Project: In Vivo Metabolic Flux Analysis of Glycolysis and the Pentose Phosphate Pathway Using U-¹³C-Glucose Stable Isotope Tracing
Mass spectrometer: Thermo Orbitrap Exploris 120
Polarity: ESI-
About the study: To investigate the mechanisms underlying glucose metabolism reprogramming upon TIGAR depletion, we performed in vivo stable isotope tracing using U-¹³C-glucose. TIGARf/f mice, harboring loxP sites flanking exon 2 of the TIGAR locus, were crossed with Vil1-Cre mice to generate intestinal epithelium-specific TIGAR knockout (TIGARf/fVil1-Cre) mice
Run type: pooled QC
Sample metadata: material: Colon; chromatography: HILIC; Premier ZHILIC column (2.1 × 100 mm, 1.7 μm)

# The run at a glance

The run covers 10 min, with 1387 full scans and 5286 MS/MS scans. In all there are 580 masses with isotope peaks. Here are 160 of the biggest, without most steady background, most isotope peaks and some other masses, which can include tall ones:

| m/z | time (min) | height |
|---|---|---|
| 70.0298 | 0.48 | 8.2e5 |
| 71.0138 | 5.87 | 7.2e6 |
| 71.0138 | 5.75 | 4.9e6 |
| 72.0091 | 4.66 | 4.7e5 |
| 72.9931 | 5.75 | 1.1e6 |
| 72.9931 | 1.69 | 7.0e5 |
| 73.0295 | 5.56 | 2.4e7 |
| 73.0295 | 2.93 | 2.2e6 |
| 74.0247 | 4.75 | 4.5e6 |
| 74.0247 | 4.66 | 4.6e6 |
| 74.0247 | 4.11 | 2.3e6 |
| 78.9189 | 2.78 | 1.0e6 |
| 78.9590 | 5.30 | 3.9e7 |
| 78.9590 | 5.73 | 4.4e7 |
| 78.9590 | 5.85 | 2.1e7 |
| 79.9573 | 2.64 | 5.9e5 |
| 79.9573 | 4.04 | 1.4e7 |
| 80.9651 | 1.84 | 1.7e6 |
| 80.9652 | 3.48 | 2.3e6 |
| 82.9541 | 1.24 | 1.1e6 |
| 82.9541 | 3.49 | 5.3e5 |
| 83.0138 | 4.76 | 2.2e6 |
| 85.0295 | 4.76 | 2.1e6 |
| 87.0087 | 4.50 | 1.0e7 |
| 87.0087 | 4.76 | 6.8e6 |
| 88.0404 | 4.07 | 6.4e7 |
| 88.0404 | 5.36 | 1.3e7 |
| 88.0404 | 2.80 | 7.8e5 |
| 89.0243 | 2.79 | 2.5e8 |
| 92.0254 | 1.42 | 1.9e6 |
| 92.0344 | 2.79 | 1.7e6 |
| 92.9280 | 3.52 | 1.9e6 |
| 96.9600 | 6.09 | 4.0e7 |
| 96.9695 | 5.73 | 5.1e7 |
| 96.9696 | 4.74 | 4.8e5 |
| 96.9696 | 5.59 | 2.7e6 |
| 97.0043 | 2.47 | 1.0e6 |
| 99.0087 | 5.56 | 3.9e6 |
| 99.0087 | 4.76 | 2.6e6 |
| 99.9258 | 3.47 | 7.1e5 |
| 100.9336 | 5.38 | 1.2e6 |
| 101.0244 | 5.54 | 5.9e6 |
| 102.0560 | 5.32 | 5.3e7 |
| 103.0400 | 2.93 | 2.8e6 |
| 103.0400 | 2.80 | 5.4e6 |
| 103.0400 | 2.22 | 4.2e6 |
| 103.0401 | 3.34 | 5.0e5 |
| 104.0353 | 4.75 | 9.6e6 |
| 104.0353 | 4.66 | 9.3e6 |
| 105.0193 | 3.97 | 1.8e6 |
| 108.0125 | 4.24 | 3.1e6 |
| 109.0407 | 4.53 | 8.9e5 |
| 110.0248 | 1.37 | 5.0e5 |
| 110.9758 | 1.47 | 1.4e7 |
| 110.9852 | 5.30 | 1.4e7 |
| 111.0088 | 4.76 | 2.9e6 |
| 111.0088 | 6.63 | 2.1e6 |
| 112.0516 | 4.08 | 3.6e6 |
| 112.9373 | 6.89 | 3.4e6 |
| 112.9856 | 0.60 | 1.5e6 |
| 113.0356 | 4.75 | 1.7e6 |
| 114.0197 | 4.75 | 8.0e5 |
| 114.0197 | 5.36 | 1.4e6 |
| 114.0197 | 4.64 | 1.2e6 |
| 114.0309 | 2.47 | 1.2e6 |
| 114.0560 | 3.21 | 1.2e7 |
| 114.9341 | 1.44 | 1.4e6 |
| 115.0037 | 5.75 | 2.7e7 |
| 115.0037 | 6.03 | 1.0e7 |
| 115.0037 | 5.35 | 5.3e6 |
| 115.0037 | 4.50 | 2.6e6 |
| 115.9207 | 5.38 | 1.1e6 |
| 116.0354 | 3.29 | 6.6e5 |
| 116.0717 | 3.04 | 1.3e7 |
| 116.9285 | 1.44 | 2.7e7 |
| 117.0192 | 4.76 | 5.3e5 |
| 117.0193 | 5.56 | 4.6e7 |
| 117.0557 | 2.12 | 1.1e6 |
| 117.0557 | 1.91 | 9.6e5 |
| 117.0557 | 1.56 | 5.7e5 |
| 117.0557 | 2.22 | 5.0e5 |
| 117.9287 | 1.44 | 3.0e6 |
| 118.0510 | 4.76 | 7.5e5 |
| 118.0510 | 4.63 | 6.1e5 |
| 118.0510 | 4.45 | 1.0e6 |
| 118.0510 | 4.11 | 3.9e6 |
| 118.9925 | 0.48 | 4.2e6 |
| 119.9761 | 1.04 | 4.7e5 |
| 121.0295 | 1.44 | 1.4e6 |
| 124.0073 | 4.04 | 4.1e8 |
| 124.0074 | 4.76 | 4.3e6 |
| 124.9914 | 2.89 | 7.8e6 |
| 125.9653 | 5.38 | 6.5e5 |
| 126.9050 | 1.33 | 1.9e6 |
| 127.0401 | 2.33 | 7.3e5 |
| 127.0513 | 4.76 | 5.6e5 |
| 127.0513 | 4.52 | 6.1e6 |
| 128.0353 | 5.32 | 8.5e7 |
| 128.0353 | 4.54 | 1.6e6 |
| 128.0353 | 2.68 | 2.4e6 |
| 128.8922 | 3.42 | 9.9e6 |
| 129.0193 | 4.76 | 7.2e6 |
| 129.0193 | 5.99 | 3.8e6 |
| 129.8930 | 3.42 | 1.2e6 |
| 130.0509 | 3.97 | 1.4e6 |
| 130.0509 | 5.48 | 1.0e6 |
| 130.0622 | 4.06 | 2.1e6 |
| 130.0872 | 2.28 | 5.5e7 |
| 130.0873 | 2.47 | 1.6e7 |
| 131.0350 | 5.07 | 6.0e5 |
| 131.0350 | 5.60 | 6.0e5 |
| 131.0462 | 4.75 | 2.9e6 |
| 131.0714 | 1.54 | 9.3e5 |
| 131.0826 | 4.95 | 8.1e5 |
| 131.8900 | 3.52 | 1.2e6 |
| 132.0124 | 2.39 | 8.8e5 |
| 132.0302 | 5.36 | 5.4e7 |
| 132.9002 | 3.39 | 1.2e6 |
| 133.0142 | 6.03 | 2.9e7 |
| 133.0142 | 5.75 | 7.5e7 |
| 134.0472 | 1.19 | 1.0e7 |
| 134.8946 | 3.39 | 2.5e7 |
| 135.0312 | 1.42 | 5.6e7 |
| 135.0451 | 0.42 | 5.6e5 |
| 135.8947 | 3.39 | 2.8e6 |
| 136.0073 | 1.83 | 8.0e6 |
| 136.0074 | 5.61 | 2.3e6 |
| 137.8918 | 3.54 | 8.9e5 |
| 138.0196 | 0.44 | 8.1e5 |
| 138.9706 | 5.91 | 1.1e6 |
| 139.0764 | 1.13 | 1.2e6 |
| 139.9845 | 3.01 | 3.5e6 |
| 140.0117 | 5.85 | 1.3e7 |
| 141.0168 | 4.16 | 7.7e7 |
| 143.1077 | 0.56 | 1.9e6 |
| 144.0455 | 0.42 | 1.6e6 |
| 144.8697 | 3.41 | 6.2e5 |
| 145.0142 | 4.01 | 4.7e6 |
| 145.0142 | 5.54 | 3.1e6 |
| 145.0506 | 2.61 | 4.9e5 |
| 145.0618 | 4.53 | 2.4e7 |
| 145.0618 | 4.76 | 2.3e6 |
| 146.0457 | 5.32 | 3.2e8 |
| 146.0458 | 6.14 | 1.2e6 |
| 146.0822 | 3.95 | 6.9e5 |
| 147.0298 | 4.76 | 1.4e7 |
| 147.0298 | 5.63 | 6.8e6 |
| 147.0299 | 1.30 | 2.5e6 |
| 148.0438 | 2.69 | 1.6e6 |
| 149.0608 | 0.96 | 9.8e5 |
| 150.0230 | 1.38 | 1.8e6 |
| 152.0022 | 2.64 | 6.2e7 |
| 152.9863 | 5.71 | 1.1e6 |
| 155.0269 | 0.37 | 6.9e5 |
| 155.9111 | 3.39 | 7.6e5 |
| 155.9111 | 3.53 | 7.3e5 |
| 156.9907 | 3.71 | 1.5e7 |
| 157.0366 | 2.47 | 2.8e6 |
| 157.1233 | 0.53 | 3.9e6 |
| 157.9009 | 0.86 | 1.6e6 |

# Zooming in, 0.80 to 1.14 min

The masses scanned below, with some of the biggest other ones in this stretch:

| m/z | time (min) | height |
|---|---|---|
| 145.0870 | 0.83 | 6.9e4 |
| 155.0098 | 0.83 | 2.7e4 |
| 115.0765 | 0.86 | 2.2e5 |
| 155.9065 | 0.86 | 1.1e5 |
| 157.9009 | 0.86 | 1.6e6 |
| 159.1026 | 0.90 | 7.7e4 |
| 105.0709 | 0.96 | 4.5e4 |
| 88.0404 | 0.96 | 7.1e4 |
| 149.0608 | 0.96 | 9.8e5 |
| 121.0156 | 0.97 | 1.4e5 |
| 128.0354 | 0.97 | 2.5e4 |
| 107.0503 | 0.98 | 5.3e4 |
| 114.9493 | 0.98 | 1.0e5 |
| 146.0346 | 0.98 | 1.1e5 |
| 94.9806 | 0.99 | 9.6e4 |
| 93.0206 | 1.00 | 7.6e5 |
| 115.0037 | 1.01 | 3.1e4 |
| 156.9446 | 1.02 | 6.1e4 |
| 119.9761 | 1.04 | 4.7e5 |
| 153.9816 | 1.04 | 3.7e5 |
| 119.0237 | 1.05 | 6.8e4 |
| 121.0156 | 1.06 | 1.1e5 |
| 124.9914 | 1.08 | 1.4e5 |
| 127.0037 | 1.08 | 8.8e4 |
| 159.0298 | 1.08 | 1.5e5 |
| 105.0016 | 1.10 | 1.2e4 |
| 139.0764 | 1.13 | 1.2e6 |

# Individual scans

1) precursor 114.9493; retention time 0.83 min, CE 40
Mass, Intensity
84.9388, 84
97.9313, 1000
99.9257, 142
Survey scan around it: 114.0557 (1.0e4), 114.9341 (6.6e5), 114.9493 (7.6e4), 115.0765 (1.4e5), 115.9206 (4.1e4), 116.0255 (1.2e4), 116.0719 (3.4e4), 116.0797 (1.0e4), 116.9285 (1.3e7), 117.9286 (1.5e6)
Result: Likely inorganic or metal-containing ion. Estimated probability 0.80. The spectrum may be mixed.

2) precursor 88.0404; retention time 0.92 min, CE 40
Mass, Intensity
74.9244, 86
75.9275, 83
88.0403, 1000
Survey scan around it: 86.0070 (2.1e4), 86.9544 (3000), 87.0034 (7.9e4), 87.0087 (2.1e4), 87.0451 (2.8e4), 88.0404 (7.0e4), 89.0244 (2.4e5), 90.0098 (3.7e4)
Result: The ion is C3H6NO2-. This scan alone may not settle the call.

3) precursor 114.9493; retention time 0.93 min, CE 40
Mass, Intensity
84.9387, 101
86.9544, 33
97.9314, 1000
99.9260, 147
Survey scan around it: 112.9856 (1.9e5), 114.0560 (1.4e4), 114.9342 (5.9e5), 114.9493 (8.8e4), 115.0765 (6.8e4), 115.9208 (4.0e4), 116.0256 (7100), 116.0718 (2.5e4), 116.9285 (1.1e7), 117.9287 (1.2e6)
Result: Likely inorganic or metal-containing ion. Estimated probability 0.80. The spectrum may be mixed.

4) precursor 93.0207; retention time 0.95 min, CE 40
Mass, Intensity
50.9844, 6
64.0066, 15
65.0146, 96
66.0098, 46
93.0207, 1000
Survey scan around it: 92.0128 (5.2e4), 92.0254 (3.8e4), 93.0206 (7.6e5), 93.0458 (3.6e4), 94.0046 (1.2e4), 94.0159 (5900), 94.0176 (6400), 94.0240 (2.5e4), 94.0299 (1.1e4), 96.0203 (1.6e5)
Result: Ion C3HN4-, likely [M-H]- of C3H2N4; structure open.

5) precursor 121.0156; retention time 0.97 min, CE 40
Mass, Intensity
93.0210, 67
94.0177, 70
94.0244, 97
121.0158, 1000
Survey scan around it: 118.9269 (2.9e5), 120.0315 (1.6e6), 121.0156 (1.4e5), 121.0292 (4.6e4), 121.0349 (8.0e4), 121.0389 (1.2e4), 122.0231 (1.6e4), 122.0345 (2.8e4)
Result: Tentative composition C4HN4O-. The spectrum may be mixed.

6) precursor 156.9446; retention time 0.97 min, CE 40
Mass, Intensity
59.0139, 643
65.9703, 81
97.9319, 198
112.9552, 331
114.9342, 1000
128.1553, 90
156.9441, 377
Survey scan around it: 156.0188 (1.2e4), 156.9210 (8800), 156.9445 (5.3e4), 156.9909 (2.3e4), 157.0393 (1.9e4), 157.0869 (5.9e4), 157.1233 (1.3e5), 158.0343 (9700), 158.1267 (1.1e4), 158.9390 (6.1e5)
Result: Likely nickel adduct ion: NiC5H2NNa-. Estimated probability 0.86. The spectrum may be mixed.

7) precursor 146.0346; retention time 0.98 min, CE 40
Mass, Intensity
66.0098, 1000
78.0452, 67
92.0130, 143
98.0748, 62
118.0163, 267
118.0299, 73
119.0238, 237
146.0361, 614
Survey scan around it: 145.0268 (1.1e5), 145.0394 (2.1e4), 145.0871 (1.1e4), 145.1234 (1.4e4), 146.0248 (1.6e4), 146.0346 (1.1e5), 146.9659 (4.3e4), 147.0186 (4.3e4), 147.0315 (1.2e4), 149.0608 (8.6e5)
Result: Tentative composition C7H4N3O-. Estimated probability 0.68.

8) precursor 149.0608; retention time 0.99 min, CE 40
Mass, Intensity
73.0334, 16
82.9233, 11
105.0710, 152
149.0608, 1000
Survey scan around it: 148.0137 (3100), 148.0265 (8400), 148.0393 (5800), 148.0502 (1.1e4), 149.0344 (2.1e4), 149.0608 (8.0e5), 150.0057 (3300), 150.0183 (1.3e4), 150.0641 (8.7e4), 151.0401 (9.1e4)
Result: Ion C9H9O2-, likely [M-H]- of C9H10O2; structure open. Estimated probability 0.96.
Possible structures for C9H10O2 [M-H]- (probability):
Hydratropic acid, CC(C(=O)O)c1ccccc1 (0.11)
2,4-dimethylbenzoic acid, Cc1ccc(C(=O)O)c(C)c1 (0.08)
4-methylcyclohepta-1,3,6-triene-1-carboxylic acid, CC1=CC=C(C(=O)O)C=CC1 (0.04)
3,4-Dimethylbenzoic acid, Cc1ccc(C(=O)O)cc1C (0.04)
2,5-dimethylbenzoic acid, Cc1ccc(C)c(C(=O)O)c1 (0.03)
something else (0.70)
Peak formulas, by exact mass:
m/z 149.0608 C9H9O2- (precursor)
m/z 105.0710 C8H9-

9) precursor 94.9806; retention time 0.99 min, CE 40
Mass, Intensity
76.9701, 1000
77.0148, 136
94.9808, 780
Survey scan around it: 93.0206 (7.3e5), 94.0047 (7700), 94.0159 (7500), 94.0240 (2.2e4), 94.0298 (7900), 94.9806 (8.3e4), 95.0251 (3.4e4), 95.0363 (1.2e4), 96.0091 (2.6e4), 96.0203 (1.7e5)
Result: Ion CH3O3S-, likely [M-H]- of CH4O3S; structure open. This scan alone may not settle the call. Estimated probability 0.71.
Possible structures for CH4O3S [M-H]- (probability):
Methanesulfonic acid, CS(=O)(=O)O (0.23)
something else (0.77)
Peak formulas, by exact mass:
m/z 94.9808 CH3O3S- (precursor)
m/z 76.9701 CHO2S-

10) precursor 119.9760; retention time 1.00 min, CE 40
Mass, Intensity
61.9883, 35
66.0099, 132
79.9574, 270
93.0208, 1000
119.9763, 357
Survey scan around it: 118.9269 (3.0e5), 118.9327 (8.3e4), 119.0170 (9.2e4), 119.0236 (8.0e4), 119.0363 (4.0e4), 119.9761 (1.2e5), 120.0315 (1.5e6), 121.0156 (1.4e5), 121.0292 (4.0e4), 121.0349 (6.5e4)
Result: Ion C2H2NO3S-, likely [M-H]- of C2H3NO3S; structure open. The spectrum may be mixed.

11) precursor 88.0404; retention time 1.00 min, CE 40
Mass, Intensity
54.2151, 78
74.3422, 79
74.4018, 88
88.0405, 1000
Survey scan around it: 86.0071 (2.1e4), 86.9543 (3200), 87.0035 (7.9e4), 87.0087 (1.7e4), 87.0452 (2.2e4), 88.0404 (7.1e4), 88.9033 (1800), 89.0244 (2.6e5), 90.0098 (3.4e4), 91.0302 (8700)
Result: The ion is C3H6NO2-. This scan alone may not settle the call.

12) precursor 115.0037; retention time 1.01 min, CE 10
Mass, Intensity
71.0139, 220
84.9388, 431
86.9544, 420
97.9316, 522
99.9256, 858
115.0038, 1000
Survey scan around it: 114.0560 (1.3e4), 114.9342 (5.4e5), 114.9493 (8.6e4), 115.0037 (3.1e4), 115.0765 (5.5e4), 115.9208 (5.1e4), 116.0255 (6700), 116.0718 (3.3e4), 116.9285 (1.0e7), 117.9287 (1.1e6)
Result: Ion C4H3O4-, likely [M-H]- of C4H4O4; structure open. The spectrum may be mixed.

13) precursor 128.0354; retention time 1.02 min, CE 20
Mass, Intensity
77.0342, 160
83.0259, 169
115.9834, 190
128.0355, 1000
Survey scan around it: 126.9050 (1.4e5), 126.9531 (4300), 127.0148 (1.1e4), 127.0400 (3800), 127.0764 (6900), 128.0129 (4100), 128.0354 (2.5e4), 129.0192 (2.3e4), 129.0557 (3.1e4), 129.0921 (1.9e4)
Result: The ion is C5H6NO3-. This scan alone may not settle the call.

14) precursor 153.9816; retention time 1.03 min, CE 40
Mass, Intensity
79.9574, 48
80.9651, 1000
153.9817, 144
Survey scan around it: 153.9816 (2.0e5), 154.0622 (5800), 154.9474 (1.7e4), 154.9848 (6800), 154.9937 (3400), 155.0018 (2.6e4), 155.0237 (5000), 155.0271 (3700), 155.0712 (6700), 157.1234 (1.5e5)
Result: Ion C2H4NO5S-, likely [M-H]- of C2H5NO5S; structure open. Estimated probability 0.84.
Possible structures for C2H5NO5S [M-H]- (probability):
(2-amino-2-oxoethyl) hydrogen sulfate, NC(=O)COS(=O)(=O)O (0.09)
2-amino-2-sulfoacetic acid, NC(C(=O)O)S(=O)(=O)O (0.07)
3-(aminomethyl)dioxirane-3-sulfonic acid, NCC1(S(=O)(=O)O)OO1 (0.05)
something else (0.79)
Peak formulas, by exact mass:
m/z 153.9817 C2H4NO5S- (precursor)
m/z 80.9651 HO3S-

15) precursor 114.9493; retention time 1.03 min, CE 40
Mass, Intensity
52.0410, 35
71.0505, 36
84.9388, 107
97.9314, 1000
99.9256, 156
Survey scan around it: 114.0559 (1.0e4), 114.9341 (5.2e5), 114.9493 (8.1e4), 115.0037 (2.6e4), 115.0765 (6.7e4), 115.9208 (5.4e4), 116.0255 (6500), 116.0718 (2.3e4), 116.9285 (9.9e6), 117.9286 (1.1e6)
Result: Likely inorganic or metal-containing ion. Estimated probability 0.80. The spectrum may be mixed.

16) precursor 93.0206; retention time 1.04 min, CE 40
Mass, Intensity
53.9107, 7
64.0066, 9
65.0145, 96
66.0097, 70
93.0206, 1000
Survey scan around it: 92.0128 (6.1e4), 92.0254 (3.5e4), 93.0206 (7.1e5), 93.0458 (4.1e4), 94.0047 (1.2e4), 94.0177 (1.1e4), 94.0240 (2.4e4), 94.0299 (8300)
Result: Ion C3HN4-, likely [M-H]- of C3H2N4; structure open.

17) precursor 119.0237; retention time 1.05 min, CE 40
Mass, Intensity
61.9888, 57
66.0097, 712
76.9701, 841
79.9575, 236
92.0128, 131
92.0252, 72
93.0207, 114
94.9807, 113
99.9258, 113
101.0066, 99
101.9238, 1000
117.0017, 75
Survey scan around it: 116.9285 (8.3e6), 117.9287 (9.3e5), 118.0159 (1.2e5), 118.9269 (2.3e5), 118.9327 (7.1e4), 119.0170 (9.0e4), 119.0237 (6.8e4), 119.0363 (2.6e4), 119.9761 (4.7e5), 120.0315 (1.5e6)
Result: Not annotated. The spectrum may be mixed.

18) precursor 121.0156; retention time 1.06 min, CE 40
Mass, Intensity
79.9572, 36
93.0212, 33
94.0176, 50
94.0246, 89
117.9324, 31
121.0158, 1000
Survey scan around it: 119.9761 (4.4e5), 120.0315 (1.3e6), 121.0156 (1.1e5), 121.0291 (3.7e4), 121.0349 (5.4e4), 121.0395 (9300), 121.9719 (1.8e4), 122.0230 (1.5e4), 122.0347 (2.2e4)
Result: Tentative composition C4HN4O-. This scan alone may not settle the call. The spectrum may be mixed.

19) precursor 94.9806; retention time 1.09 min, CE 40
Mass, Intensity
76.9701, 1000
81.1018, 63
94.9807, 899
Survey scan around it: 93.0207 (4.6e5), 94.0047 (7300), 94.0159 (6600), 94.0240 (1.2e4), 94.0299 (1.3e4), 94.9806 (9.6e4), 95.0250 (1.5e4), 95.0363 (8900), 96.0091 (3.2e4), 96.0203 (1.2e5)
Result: Ion CH3O3S-, likely [M-H]- of CH4O3S; structure open. This scan alone may not settle the call. Estimated probability 0.71.
Possible structures for CH4O3S [M-H]- (probability):
Methanesulfonic acid, CS(=O)(=O)O (0.23)
something else (0.77)
Peak formulas, by exact mass:
m/z 94.9807 CH3O3S- (precursor)
m/z 76.9701 CHO2S-

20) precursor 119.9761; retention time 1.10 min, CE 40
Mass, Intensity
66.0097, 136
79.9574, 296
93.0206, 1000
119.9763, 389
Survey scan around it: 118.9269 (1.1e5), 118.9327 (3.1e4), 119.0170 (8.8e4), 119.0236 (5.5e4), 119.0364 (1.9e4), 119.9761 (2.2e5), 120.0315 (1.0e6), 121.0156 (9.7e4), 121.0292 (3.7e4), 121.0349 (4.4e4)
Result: Tentative composition C2H2NO3S-. The call may need more than this one scan. The spectrum may be mixed.

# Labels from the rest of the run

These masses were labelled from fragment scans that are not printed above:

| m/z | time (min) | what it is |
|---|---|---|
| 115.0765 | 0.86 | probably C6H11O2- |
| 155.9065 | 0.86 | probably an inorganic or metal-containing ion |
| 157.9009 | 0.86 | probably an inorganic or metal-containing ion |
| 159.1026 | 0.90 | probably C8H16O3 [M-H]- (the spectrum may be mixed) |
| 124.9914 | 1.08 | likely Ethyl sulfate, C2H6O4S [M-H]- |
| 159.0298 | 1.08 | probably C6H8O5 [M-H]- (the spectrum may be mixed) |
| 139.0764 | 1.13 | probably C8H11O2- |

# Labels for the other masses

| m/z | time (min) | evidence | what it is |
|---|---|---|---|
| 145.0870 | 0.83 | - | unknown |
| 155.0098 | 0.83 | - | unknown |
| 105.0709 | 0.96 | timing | probably an in-source fragment of the molecule that gives 149.0608 (C9H10O2) |
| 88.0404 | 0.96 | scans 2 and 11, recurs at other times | probably C3H6NO2- (perhaps background, or a peak's tail) |
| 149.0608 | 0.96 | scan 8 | probably C9H10O2 [M-H]- |
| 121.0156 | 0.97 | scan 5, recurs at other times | tentatively C4HN4O- (the spectrum may be mixed) (perhaps background, or a peak's tail) |
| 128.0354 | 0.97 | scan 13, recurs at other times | probably C5H6NO3- (perhaps background, or a peak's tail) |
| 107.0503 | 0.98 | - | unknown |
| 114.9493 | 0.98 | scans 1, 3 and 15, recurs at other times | probably an inorganic or metal-containing ion (perhaps background, or a peak's tail) |
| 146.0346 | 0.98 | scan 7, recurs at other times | tentatively C7H4N3O- (perhaps background, or a peak's tail) |
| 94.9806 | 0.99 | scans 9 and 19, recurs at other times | probably CH4O3S [M-H]- (perhaps background, or a peak's tail) |
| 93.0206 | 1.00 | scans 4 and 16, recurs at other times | probably C3H2N4 [M-H]- (perhaps background, or a peak's tail) |
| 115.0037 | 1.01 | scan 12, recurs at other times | probably C4H4O4 [M-H]- (the spectrum may be mixed) (perhaps background, or a peak's tail) |
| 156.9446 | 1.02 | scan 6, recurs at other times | probably a nickel adduct ion (perhaps background, or a peak's tail) |
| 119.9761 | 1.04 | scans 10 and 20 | probably C2H3NO3S [M-H]- (the spectrum may be mixed) |
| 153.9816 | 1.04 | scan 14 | probably C2H5NO5S [M-H]- |
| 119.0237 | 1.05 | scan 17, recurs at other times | unknown (perhaps background, or a peak's tail) |
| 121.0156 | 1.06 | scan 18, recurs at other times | tentatively C4HN4O- (the spectrum may be mixed) (perhaps background, or a peak's tail) |
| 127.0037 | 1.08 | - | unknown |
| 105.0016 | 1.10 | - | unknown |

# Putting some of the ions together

- At 0.96 min, 2 masses probably come from one molecule, C9H10O2: 149.0608 [M-H]- and 105.0709 fragment.